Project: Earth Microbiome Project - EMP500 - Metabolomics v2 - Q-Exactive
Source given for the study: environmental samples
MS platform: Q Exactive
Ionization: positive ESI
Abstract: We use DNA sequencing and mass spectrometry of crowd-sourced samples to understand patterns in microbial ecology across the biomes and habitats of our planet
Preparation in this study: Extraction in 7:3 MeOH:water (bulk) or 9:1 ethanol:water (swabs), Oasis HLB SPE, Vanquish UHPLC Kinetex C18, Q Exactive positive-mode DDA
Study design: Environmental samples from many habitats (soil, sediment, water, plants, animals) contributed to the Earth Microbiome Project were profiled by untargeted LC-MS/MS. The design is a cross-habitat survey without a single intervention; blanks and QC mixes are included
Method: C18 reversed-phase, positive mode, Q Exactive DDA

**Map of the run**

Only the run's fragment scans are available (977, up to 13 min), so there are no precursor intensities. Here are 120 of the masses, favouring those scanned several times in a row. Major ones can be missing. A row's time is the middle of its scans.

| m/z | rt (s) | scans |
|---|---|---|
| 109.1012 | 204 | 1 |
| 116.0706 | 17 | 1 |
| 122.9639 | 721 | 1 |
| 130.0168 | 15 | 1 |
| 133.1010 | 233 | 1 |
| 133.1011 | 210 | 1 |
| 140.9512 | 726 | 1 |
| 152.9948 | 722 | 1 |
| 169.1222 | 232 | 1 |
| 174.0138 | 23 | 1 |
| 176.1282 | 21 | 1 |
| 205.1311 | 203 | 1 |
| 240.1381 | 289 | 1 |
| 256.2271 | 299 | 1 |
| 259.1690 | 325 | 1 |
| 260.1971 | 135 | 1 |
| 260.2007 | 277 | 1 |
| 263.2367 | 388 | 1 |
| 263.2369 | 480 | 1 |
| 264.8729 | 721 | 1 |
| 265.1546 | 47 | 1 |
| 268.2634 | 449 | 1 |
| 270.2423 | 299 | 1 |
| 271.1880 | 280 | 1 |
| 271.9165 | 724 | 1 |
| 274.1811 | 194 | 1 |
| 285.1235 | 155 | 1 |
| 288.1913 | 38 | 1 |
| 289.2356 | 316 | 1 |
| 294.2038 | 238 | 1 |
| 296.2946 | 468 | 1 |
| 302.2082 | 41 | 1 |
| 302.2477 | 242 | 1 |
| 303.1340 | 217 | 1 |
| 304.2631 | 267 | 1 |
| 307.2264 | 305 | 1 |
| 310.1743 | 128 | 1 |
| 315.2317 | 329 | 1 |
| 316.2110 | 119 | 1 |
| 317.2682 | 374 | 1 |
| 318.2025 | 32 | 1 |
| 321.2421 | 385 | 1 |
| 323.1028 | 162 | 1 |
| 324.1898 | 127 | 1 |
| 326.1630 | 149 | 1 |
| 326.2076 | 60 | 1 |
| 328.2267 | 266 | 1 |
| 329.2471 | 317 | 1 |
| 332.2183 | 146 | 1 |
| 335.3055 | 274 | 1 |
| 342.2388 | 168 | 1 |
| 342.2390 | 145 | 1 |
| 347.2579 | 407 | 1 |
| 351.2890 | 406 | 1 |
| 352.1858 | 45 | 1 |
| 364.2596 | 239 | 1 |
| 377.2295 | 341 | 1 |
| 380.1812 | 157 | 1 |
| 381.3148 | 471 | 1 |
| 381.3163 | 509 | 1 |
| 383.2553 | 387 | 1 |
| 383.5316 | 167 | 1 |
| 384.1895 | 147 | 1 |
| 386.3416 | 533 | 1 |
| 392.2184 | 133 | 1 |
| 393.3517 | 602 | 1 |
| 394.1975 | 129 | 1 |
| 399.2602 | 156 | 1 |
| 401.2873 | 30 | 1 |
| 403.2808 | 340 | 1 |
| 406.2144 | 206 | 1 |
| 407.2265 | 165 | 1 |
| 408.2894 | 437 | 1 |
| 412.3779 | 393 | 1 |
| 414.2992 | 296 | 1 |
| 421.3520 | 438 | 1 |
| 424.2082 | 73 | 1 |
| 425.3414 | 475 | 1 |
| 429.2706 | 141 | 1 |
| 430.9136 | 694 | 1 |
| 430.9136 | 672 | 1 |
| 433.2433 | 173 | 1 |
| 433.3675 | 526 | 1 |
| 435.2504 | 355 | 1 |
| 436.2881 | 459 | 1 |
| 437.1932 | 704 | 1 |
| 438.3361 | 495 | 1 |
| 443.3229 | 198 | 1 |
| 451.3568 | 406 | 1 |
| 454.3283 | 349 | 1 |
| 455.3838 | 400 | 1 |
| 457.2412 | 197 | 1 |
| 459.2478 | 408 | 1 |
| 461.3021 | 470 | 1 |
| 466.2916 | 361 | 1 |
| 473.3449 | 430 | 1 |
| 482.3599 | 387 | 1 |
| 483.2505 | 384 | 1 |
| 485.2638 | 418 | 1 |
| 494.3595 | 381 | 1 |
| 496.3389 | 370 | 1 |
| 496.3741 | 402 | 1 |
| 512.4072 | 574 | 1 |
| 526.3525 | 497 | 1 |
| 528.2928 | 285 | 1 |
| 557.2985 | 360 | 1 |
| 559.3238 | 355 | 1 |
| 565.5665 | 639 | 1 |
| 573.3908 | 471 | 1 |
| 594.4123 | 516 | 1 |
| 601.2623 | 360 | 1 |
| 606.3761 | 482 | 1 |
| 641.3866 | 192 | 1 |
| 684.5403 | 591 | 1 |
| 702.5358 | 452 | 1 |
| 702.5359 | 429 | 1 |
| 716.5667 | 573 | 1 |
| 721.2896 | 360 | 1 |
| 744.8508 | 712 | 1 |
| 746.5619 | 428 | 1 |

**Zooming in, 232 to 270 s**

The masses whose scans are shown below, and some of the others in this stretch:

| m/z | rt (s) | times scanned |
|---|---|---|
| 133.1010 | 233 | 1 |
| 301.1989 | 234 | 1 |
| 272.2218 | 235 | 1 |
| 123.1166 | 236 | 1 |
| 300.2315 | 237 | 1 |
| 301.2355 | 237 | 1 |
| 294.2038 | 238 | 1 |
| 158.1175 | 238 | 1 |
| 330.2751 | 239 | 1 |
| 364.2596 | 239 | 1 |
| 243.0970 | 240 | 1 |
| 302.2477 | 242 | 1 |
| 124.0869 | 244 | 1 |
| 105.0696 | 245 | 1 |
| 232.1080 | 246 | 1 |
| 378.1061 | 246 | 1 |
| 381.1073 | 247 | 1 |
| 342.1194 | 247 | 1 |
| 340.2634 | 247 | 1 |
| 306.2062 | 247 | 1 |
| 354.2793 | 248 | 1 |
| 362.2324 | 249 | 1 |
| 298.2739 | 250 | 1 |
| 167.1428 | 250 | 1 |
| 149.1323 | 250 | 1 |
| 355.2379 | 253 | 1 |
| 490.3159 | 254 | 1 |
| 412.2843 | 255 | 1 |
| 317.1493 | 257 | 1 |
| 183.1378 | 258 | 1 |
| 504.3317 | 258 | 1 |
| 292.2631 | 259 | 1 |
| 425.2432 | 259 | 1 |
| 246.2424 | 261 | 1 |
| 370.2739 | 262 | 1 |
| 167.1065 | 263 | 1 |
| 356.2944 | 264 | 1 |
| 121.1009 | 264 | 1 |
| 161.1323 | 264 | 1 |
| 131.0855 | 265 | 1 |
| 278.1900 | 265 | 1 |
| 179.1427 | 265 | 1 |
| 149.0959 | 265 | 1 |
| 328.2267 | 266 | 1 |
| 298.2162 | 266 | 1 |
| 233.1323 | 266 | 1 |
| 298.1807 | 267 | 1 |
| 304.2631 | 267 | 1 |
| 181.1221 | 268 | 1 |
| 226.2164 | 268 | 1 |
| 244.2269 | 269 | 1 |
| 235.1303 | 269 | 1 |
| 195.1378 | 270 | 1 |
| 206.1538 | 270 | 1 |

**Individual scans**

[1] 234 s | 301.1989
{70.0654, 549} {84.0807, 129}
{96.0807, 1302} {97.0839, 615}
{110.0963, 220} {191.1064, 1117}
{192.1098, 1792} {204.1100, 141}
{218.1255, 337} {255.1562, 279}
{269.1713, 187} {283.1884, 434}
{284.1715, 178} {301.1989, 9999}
Losses from the precursor: H2O to 283.1884, C2H6O to 255.1562. Small ions: 110.0963 C7H12N+, 96.0807 C6H10N+, 84.0807 C5H10N+, 70.0654 C4H8N+. Possible markers: 70.0654 (proline immonium). No confident formula. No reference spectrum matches.

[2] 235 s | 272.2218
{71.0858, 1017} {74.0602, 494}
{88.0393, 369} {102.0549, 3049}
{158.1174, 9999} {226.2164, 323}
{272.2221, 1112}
C15H30NO3+; most likely C15H29NO3 as [M+H]+. No structure assigned.
Peak formulas, by exact mass: 71.0858 C5H11+; 74.0602 C3H8NO+; 102.0549 C4H8NO2+; 158.1174 C8H16NO2+; 272.2221 C15H30NO3+ (precursor)

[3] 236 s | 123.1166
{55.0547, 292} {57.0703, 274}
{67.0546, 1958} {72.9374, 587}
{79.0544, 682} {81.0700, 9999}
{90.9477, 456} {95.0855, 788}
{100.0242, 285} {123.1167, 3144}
Composition C9H15+; not identified further.
Peak formulas, by exact mass: 67.0546 C5H7+ loss of C4H8; 79.0544 C6H7+ loss of C3H8; 81.0700 C6H9+ loss of C3H6; 95.0855 C7H11+ loss of C2H4; 123.1167 C9H15+ (precursor)

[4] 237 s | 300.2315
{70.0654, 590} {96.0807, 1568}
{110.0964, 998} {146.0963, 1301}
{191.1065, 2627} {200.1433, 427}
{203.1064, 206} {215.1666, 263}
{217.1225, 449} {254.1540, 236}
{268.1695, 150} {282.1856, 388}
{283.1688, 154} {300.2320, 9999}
Small ions: 146.0963 C10H12N+, 110.0964 C7H12N+, 96.0807 C6H10N+, 70.0654 C4H8N+. Possible markers: 70.0654 (proline immonium). No confident formula. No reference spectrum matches.

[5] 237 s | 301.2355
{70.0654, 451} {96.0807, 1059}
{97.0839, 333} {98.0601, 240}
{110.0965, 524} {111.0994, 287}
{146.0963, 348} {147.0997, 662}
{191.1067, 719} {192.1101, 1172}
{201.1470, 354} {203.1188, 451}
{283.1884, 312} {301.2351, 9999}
Small ions: 110.0965 C7H12N+, 98.0601 C5H8NO+, 96.0807 C6H10N+, 70.0654 C4H8N+. Possible markers: 70.0654 (proline immonium). No confident formula. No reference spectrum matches.

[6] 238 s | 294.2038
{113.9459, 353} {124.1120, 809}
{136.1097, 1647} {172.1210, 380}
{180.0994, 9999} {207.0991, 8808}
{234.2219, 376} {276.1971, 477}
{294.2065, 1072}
Appears at about the same time as scan 2, and the two masses fit one molecule, C15H29NO3, as [M+H]+ there and [M+Na]+ here. The ion is then C15H29NNaO3+.
Peak formulas, by exact mass: 124.1120 C8H14N+; 136.1097 C7H15NNa+; 180.0994 C8H15NNaO2+; 207.0991 C10H16NaO3+ loss of C5H13N; 294.2065 C15H29NNaO3+ (precursor)

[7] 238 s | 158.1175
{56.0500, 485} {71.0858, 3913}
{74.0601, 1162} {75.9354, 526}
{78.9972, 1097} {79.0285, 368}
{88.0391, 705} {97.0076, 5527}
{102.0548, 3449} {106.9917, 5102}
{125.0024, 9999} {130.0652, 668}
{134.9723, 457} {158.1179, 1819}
Ion formula probably C8H16NO2+. Much of the strong signal is not assigned to this ion.

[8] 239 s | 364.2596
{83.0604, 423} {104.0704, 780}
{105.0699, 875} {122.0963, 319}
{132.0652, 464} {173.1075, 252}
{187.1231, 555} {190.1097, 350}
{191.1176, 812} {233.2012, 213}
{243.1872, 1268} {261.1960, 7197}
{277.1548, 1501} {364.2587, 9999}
Formula candidates: C20H34N3O3+ 0.70. The first would be C20H33N3O3 as [M+H]+. Assuming C20H34N3O3+: fragment formulas: 277.1548 C15H21N2O3+, 261.1960 C16H25N2O+, 191.1176 C11H15N2O+, 187.1231 C12H15N2+, 132.0652 C5H10NO3+, 122.0963 C8H12N+, 105.0699 C8H9+, 104.0704 C4H10NO2+, 83.0604 C4H7N2+. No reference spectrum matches.

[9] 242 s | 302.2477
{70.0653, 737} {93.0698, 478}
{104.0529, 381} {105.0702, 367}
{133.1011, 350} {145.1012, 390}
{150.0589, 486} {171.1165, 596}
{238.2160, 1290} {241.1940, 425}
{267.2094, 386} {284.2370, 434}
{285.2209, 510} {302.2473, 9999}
Composition C20H32NO+; not identified further.
Peak formulas, by exact mass: 70.0653 C4H8N+; 93.0698 C7H9+; 105.0702 C8H9+; 133.1011 C10H13+; 145.1012 C11H13+; 171.1165 C13H15+; 238.2160 C15H28NO+ loss of C5H4; 284.2370 C20H30N+ loss of H2O; 285.2209 C20H29O+ loss of NH3; 302.2473 C20H32NO+ (precursor)

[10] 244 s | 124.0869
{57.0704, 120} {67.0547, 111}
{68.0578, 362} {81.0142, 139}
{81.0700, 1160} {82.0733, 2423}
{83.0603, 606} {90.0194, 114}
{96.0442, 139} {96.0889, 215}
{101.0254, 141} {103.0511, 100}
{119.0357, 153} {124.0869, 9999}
C6H10N3+; most likely C6H9N3 as [M+H]+. No structure assigned.

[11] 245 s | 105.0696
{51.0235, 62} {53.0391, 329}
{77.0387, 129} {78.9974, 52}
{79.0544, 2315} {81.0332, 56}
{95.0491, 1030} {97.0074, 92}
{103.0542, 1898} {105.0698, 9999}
Composition C8H9+; not identified further.

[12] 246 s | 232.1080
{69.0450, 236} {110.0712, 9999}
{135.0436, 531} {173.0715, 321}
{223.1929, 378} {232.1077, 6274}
C12H14N3O2+; most likely C12H13N3O2 as [M+H]+. No structure assigned.
Peak formulas, by exact mass: 110.0712 C5H8N3+; 135.0436 C8H7O2+ loss of C4H7N3; 232.1077 C12H14N3O2+ (precursor)
Ranked candidates for C12H13N3O2 [M+H]+: Preclathridine A, Cn1cc(Cc2ccc3c(c2)OCO3)nc1N, p=22%; 4-(1,3-benzodioxol-5-ylmethyl)-5-methyl-1H-imidazol-2-amine, Cc1[nH]c(N)nc1Cc1ccc2c(c1)OCO2, p=22%; something else, p=56%

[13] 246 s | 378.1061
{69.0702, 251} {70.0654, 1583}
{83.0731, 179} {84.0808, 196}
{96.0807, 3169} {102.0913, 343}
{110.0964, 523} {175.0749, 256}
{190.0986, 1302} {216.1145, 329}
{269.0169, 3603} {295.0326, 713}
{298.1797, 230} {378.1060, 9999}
Formula candidates: C13H21N3O8P+ 0.53; C19H25BrNO2+ 0.34; C18H17N3NaO5+ 0.09. The first would be C13H20N3O8P as [M+H]+. Assuming C13H21N3O8P+: peaks explained: 295.0326 C8H12N2O8P+, 269.0169 C6H10N2O8P+, 175.0749 C11H11O2+, 110.0964 C7H12N+, 102.0913 C5H12NO+, 96.0807 C6H10N+, 84.0808 C5H10N+, 70.0654 C4H8N+, 69.0702 C5H9+. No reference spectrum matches.

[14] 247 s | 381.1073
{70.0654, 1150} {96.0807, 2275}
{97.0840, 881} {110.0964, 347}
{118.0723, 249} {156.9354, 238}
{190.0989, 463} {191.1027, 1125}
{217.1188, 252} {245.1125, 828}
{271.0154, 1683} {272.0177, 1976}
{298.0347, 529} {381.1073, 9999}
Small ions: 110.0964 C7H12N+, 96.0807 C6H10N+, 70.0654 C4H8N+. Possible markers: 70.0654 (proline immonium). Formula candidates: C12H21N4O8S+ 0.27. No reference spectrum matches.

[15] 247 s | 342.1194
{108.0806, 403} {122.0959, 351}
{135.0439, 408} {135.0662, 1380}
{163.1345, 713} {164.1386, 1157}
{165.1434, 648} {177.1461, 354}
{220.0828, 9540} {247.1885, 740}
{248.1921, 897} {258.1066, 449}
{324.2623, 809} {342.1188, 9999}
Ion formula probably C16H16N5O4+. This scan alone may not settle the call.
Peak formulas, by exact mass: 108.0806 C7H10N+; 135.0439 C8H7O2+; 135.0662 C6H7N4+; 220.0828 C9H10N5O2+; 342.1188 C16H16N5O4+ (precursor)
Ranked candidates for C16H15N5O4 [M+H]+: CNC1=NC(=Nc2nc(Cc3ccc4c(c3)OCO4)cn2C)C(=O)O1, p=22%; clathridine A, CN1C(=O)N=C(Nc2nc(Cc3ccc4c(c3)OCO4)cn2C)C1=O, p=12%; something else, p=66%

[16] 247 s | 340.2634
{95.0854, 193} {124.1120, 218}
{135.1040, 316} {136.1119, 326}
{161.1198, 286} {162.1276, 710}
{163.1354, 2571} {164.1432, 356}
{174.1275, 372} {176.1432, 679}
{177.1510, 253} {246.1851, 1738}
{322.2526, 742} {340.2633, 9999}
C23H34NO+; most likely C23H33NO as [M+H]+. No structure assigned.
Peak formulas, by exact mass: 95.0854 C7H11+; 124.1120 C8H14N+; 135.1040 C9H13N+•; 136.1119 C9H14N+; 161.1198 C11H15N+•; 162.1276 C11H16N+; 163.1354 C11H17N+•; 164.1432 C11H18N+; 174.1275 C12H16N+; 176.1432 C12H18N+; 246.1851 C16H24NO+ loss of C7H10; 322.2526 C23H32N+ loss of H2O; 340.2633 C23H34NO+ (precursor)

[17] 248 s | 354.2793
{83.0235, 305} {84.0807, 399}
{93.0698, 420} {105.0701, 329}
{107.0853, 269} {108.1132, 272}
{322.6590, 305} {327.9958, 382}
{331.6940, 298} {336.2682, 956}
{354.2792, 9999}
Ion formula probably C24H36NO+.
Peak formulas, by exact mass: 84.0807 C5H10N+; 93.0698 C7H9+; 105.0701 C8H9+; 107.0853 C8H11+; 336.2682 C24H34N+ loss of H2O; 354.2792 C24H36NO+ (precursor)
Ranked candidates for C24H35NO [M+H]+: CC(C)C(O)(CC#CCN1CC2(C)CC1CC(C)(C)C2)c1ccccc1, p=11%; C=C1CCC2C(C3CC(C)CC13)C2(C(N)C=O)C1C=CC2CCCC2C1, p=7%; CC12CCC(O)CC1CCC1C2CCC23CCCC(=CC#N)C2CCC13, p=6%; CC12CCC(O)CC1CCC1C2CCC2(C)C(c3cccnc3)CCC12, p=4%; something else, p=72%

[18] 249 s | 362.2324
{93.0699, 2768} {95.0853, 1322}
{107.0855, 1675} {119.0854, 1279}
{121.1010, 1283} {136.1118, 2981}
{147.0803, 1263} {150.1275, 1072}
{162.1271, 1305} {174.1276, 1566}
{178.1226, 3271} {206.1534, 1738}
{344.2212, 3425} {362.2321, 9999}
C21H32NO4+; most likely C21H31NO4 as [M+H]+. No structure assigned.
Peak formulas, by exact mass: 93.0699 C7H9+; 95.0853 C7H11+; 107.0855 C8H11+; 119.0854 C9H11+; 121.1010 C9H13+; 136.1118 C9H14N+; 147.0803 C10H11O+; 150.1275 C10H16N+; 162.1271 C11H16N+; 174.1276 C12H16N+; 178.1226 C11H16NO+; 206.1534 C13H20NO+; 344.2212 C21H30NO3+ loss of H2O; 362.2321 C21H32NO4+ (precursor)

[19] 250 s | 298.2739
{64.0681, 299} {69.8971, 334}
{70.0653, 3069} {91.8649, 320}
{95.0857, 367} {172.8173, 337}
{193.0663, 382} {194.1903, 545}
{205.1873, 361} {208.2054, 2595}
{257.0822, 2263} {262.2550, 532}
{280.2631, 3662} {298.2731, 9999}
Ion formula probably C18H36NO2+. Another ion of the same compound would help confirm this.
Peak formulas, by exact mass: 70.0653 C4H8N+; 95.0857 C7H11+; 194.1903 C13H24N+; 208.2054 C14H26N+ loss of C4H10O2; 280.2631 C18H34NO+ loss of H2O; 298.2731 C18H36NO2+ (precursor)

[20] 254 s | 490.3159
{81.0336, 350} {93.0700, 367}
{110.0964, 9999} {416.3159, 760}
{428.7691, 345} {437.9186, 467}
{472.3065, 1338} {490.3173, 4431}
Composition C28H44NO6+; not identified further.
Peak formulas, by exact mass: 110.0964 C7H12N+; 416.3159 C26H42NO3+ loss of C2H2O3; 472.3065 C28H42NO5+ loss of H2O; 490.3173 C28H44NO6+ (precursor)

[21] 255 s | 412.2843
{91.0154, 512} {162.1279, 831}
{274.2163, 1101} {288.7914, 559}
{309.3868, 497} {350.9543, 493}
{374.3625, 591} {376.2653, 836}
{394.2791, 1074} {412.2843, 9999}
Composition C26H38NO3+; not identified further.

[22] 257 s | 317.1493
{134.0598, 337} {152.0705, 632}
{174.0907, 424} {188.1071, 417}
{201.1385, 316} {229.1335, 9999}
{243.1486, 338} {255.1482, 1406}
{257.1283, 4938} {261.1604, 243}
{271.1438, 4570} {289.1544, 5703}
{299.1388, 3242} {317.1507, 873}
C17H21N2O4+; most likely C17H20N2O4 as [M+H]+. No structure assigned.
Peak formulas, by exact mass: 152.0705 C8H10NO2+; 174.0907 C11H12NO+; 188.1071 C12H14NO+; 229.1335 C14H17N2O+ loss of C3H4O3; 255.1482 C16H19N2O+ loss of CH2O3; 257.1283 C15H17N2O2+ loss of C2H4O2; 271.1438 C16H19N2O2+ loss of CH2O2; 289.1544 C16H21N2O3+ loss of CO; 299.1388 C17H19N2O3+ loss of H2O; 317.1507 C17H21N2O4+ (precursor)
Ranked candidates for C17H20N2O4 [M+H]+: CCC1=C(C)C(=O)NC1=Cc1[nH]c(C=O)c(CCC(=O)O)c1C (in silico), p=11%; CCC1=C(C)C(=Cc2[nH]c(C=O)c(CCC(=O)O)c2C)NC1=O (in silico), p=5%; something else, p=84%

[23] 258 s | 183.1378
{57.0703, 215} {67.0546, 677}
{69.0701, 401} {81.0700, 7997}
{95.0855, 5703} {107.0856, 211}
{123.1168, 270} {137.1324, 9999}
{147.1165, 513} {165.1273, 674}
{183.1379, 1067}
C11H19O2+; most likely C11H18O2 as [M+H]+. No structure assigned.
Peak formulas, by exact mass: 67.0546 C5H7+; 69.0701 C5H9+; 81.0700 C6H9+; 95.0855 C7H11+ loss of C4H8O2; 137.1324 C10H17+ loss of CH2O2; 147.1165 C11H15+ loss of 2 H2O; 165.1273 C11H17O+ loss of H2O; 183.1379 C11H19O2+ (precursor)

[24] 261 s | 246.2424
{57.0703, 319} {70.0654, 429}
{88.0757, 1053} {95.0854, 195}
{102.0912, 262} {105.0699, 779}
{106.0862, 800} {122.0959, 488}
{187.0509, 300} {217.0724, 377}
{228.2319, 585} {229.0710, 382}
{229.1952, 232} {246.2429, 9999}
Composition C14H32NO2+; not identified further.
Peak formulas, by exact mass: 57.0703 C4H9+; 95.0854 C7H11+; 228.2319 C14H30NO+ loss of H2O; 246.2429 C14H32NO2+ (precursor)

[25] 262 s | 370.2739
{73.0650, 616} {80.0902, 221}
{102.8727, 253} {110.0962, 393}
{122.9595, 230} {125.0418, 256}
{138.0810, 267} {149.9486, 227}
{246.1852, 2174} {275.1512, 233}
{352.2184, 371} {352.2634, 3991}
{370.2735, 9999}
Composition C24H36NO2+; not identified further.
Peak formulas, by exact mass: 73.0650 C4H9O+; 110.0962 C7H12N+; 246.1852 C16H24NO+; 352.2634 C24H34NO+ loss of H2O; 370.2735 C24H36NO2+ (precursor)

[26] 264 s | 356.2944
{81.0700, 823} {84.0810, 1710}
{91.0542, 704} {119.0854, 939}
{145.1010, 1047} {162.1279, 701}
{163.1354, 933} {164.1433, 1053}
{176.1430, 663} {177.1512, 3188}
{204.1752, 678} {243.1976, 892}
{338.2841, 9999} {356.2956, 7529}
Composition C24H38NO+; not identified further.
Peak formulas, by exact mass: 81.0700 C6H9+; 84.0810 C5H10N+; 91.0542 C7H7+; 119.0854 C9H11+; 145.1010 C11H13+; 162.1279 C11H16N+; 164.1433 C11H18N+; 176.1430 C12H18N+; 177.1512 C12H19N+•; 204.1752 C14H22N+; 338.2841 C24H36N+ loss of H2O; 356.2956 C24H38NO+ (precursor)
Ranked candidates for C24H37NO [M+H]+: CC12CCC(N3CCCCC3)=CC1=CCC1C2CCC2(C)C(O)CCC12, p=11%; CC12CCC(N3CCCC3)=CC1=CCC1C2CCC2(C)C1CCC2(C)O, p=9%; CC1C=C2CC(O)CCC2(C)C2CCC3(C)C(N4CCCC4)=CCC3C12, p=5%; something else, p=75%

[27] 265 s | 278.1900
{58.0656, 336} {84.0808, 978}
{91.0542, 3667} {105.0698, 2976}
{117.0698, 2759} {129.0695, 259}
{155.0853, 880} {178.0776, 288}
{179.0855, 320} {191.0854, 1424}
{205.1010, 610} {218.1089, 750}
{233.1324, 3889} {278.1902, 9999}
Neutral formula C20H23N ([M+H]+); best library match Amitriptyline, SMILES CN(C)CCC=C1c2ccccc2CCc2ccccc21.
Peak formulas, by exact mass: 58.0656 C3H8N+ dimethyliminium; 84.0808 C5H10N+; 91.0542 C7H7+ benzyl/tropylium; 105.0698 C8H9+; 117.0698 C9H9+; 129.0695 C10H9+; 155.0853 C12H11+; 179.0855 C14H11+ loss of C6H13N; 191.0854 C15H11+ loss of C5H13N; 205.1010 C16H13+ (piece *C=C1c2ccccc2CCc2ccccc21); 218.1089 C17H14+•; 233.1324 C18H17+ loss of C2H7N; 278.1902 C20H24N+ (precursor)

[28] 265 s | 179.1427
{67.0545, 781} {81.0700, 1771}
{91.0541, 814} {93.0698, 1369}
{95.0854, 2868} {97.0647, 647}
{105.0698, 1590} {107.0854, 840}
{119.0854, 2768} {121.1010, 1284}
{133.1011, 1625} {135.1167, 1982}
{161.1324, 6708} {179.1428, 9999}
Level 3: related to the [M+H-2H2O]+ ion of 10-Hydroxydecanoic acid, O=C(O)CCCCCCCCCO, with +C2H2 (+26.0157 Da). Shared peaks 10, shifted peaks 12. That gives C12H19O+. Suggests C2H2 more (two carbons and a double bond). The formula is firmer than the structure.
Peak formulas, by exact mass: 67.0545 C5H7+; 81.0700 C6H9+ loss of C6H10O; 91.0541 C7H7+ loss of C5H12O; 93.0698 C7H9+ loss of C5H10O; 95.0854 C7H11+ loss of C5H8O; 97.0647 C6H9O+ loss of C6H10; 105.0698 C8H9+ loss of C4H10O; 107.0854 C8H11+ loss of C4H8O; 119.0854 C9H11+ loss of C3H8O; 121.1010 C9H13+ loss of C3H6O; 133.1011 C10H13+ loss of C2H6O; 135.1167 C10H15+ loss of C2H4O; 161.1324 C12H17+ loss of H2O; 179.1428 C12H19O+ (precursor)

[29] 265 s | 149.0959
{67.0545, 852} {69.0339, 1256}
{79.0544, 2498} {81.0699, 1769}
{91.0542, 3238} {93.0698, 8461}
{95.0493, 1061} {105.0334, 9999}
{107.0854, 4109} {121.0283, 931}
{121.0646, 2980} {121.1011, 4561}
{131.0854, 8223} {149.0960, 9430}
Composition C10H13O+; not identified further.
Peak formulas, by exact mass: 67.0545 C5H7+ loss of C5H6O; 69.0339 C4H5O+ loss of C6H8; 79.0544 C6H7+ loss of C4H6O; 81.0699 C6H9+ loss of C4H4O; 91.0542 C7H7+ loss of C3H6O; 93.0698 C7H9+ loss of C3H4O; 95.0493 C6H7O+ loss of C4H6; 105.0334 C7H5O+ loss of C3H8; 107.0854 C8H11+ loss of C2H2O; 121.0646 C8H9O+ loss of C2H4; 121.1011 C9H13+ loss of CO; 131.0854 C10H11+ loss of H2O; 149.0960 C10H13O+ (precursor)

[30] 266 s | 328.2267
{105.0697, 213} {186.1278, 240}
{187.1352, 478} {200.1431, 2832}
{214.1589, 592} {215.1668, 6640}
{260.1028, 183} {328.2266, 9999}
Composition C21H30NO2+; not identified further.
Peak formulas, by exact mass: 200.1431 C14H18N+; 214.1589 C15H20N+; 215.1668 C15H21N+•; 328.2266 C21H30NO2+ (precursor)

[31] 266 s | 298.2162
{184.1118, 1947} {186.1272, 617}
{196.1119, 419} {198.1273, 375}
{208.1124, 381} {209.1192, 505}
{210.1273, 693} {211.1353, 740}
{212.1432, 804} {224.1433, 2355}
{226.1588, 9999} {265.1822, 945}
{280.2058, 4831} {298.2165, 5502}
Composition C20H28NO+; not identified further.
Peak formulas, by exact mass: 184.1118 C13H14N+; 186.1272 C13H16N+; 196.1119 C14H14N+; 210.1273 C15H16N+ loss of C5H12O; 212.1432 C15H18N+ loss of C5H10O; 224.1433 C16H18N+ loss of C4H10O; 226.1588 C16H20N+ loss of C4H8O; 280.2058 C20H26N+ loss of H2O; 298.2165 C20H28NO+ (precursor)

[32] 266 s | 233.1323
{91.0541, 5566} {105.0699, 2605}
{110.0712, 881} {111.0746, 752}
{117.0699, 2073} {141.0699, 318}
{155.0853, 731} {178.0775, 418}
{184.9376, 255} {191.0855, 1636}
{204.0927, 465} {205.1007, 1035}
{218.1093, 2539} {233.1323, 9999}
Composition C18H17+; not identified further.
Peak formulas, by exact mass: 91.0541 C7H7+; 105.0699 C8H9+; 117.0699 C9H9+; 141.0699 C11H9+ loss of C7H8; 155.0853 C12H11+ loss of C6H6; 191.0855 C15H11+ loss of C3H6; 205.1007 C16H13+ loss of C2H4; 218.1093 C17H14+•; 233.1323 C18H17+ (precursor)

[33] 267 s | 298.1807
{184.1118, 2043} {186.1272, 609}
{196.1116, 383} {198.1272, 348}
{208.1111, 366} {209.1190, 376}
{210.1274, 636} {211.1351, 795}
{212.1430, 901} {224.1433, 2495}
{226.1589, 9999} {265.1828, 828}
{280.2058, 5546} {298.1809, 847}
Ion formula probably C19H24NO2+.
Peak formulas, by exact mass: 184.1118 C13H14N+; 186.1272 C13H16N+; 210.1274 C15H16N+ loss of C4H8O2; 212.1430 C15H18N+ loss of C4H6O2; 224.1433 C16H18N+ loss of C3H6O2; 226.1589 C16H20N+ loss of C3H4O2; 298.1809 C19H24NO2+ (precursor)

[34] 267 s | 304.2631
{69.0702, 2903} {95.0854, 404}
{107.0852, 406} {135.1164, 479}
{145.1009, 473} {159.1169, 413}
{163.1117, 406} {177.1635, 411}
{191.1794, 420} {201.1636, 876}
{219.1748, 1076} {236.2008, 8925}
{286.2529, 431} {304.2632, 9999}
C20H34NO+; most likely C20H33NO as [M+H]+. No structure assigned.
Peak formulas, by exact mass: 69.0702 C5H9+; 95.0854 C7H11+; 107.0852 C8H11+; 135.1164 C10H15+; 145.1009 C11H13+; 159.1169 C12H15+; 163.1117 C11H15O+; 177.1635 C13H21+; 191.1794 C14H23+; 201.1636 C15H21+; 219.1748 C15H23O+ loss of C5H11N; 236.2008 C15H26NO+ loss of C5H8; 286.2529 C20H32N+ loss of H2O; 304.2632 C20H34NO+ (precursor)

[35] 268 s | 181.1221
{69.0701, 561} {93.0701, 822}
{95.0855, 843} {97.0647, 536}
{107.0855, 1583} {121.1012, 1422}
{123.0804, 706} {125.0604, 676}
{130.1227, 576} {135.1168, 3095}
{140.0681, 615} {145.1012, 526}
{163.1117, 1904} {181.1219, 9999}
[M+H]+ of C11H16O2, probably Dihydroactinidiolide, CC1(C)CCCC2(C)OC(=O)C=C12. Class: Benzofurans.
Peak formulas, by exact mass: 69.0701 C5H9+; 93.0701 C7H9+ loss of C4H8O2; 95.0855 C7H11+ loss of C4H6O2; 97.0647 C6H9O+ loss of C5H8O; 107.0855 C8H11+ loss of C3H6O2; 121.1012 C9H13+ loss of C2H4O2; 123.0804 C8H11O+ loss of C3H6O; 125.0604 C7H9O2+ loss of C4H8; 135.1168 C10H15+ loss of CH2O2; 145.1012 C11H13+ loss of 2 H2O; 163.1117 C11H15O+ loss of H2O; 181.1219 C11H17O2+ (precursor)
Ranked candidates for C11H16O2 [M+H]+: Dihydroactinidiolide, CC1(C)CCCC2(C)OC(=O)C=C12, p=79%; something else, p=21%

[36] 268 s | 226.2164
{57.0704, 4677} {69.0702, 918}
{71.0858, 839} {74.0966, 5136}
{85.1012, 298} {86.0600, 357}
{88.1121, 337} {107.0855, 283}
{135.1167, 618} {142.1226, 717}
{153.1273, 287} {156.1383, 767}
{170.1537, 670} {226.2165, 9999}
Composition C14H28NO+; not identified further.
Peak formulas, by exact mass: 57.0704 C4H9+; 69.0702 C5H9+; 71.0858 C5H11+; 74.0966 C4H12N+; 85.1012 C6H13+; 86.0600 C4H8NO+; 88.1121 C5H14N+; 107.0855 C8H11+; 142.1226 C8H16NO+ loss of C6H12; 153.1273 C10H17O+ loss of C4H11N; 156.1383 C9H18NO+ loss of C5H10; 170.1537 C10H20NO+ loss of C4H8; 226.2165 C14H28NO+ (precursor)

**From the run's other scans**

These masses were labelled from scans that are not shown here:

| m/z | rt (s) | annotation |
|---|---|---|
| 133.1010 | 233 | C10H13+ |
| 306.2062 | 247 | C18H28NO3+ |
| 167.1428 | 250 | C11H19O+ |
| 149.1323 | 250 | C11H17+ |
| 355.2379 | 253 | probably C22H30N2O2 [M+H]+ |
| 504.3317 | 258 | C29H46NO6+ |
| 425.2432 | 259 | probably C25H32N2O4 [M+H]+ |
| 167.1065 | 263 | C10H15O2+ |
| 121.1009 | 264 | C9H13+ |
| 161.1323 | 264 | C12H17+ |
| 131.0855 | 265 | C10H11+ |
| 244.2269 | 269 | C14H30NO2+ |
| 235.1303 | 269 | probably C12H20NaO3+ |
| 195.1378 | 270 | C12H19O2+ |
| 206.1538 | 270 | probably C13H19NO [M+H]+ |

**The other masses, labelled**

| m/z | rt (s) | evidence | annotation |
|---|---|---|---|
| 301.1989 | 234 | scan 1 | unknown |
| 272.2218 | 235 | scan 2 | probably C15H29NO3 [M+H]+ |
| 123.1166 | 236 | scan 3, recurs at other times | C9H15+ (perhaps background, or a peak's tail) |
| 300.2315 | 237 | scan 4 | unknown |
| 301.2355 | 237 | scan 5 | unknown |
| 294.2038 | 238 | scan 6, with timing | probably [M+Na]+ of the molecule that gives 272.2218 (C15H29NO3) |
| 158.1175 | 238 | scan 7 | tentatively C8H16NO2+ (the spectrum may be mixed) |
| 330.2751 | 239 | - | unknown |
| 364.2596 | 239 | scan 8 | unknown |
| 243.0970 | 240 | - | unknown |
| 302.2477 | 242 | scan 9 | C20H32NO+ |
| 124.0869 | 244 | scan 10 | probably C6H9N3 [M+H]+ |
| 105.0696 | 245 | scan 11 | probably C8H9+ |
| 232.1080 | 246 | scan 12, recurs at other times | probably C12H13N3O2 [M+H]+ (perhaps background, or a peak's tail) |
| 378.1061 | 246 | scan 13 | unknown |
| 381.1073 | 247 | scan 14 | unknown |
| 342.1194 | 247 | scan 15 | tentatively C16H16N5O4+ |
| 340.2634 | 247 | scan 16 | probably C23H33NO [M+H]+ |
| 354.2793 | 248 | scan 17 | tentatively C24H36NO+ |
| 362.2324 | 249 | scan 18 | probably C21H31NO4 [M+H]+ |
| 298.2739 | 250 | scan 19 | tentatively C18H36NO2+ |
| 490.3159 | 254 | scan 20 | C28H44NO6+ |
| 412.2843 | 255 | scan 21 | probably C26H38NO3+ |
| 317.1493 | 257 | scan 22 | probably C17H20N2O4 [M+H]+ |
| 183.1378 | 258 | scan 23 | probably C11H18O2 [M+H]+ |
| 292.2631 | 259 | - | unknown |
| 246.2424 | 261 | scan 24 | C14H32NO2+ |
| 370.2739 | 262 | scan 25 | C24H36NO2+ |
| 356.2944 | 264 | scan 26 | C24H38NO+ |
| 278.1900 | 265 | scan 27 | putatively Amitriptyline, C20H23N [M+H]+ |
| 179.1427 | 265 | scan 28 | C12H19O+ |
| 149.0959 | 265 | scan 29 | C10H13O+ |
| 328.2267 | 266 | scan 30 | C21H30NO2+ |
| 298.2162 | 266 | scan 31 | C20H28NO+ |
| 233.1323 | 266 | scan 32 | C18H17+ |
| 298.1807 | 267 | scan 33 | tentatively C19H24NO2+ |
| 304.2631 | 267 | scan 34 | probably C20H33NO [M+H]+ |
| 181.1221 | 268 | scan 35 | likely Dihydroactinidiolide, C11H16O2 [M+H]+ |
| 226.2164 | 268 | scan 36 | C14H28NO+ |

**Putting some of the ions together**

- At 235 s, 2 masses probably come from one molecule, C15H29NO3: 272.2218 [M+H]+ and 294.2038 [M+Na]+.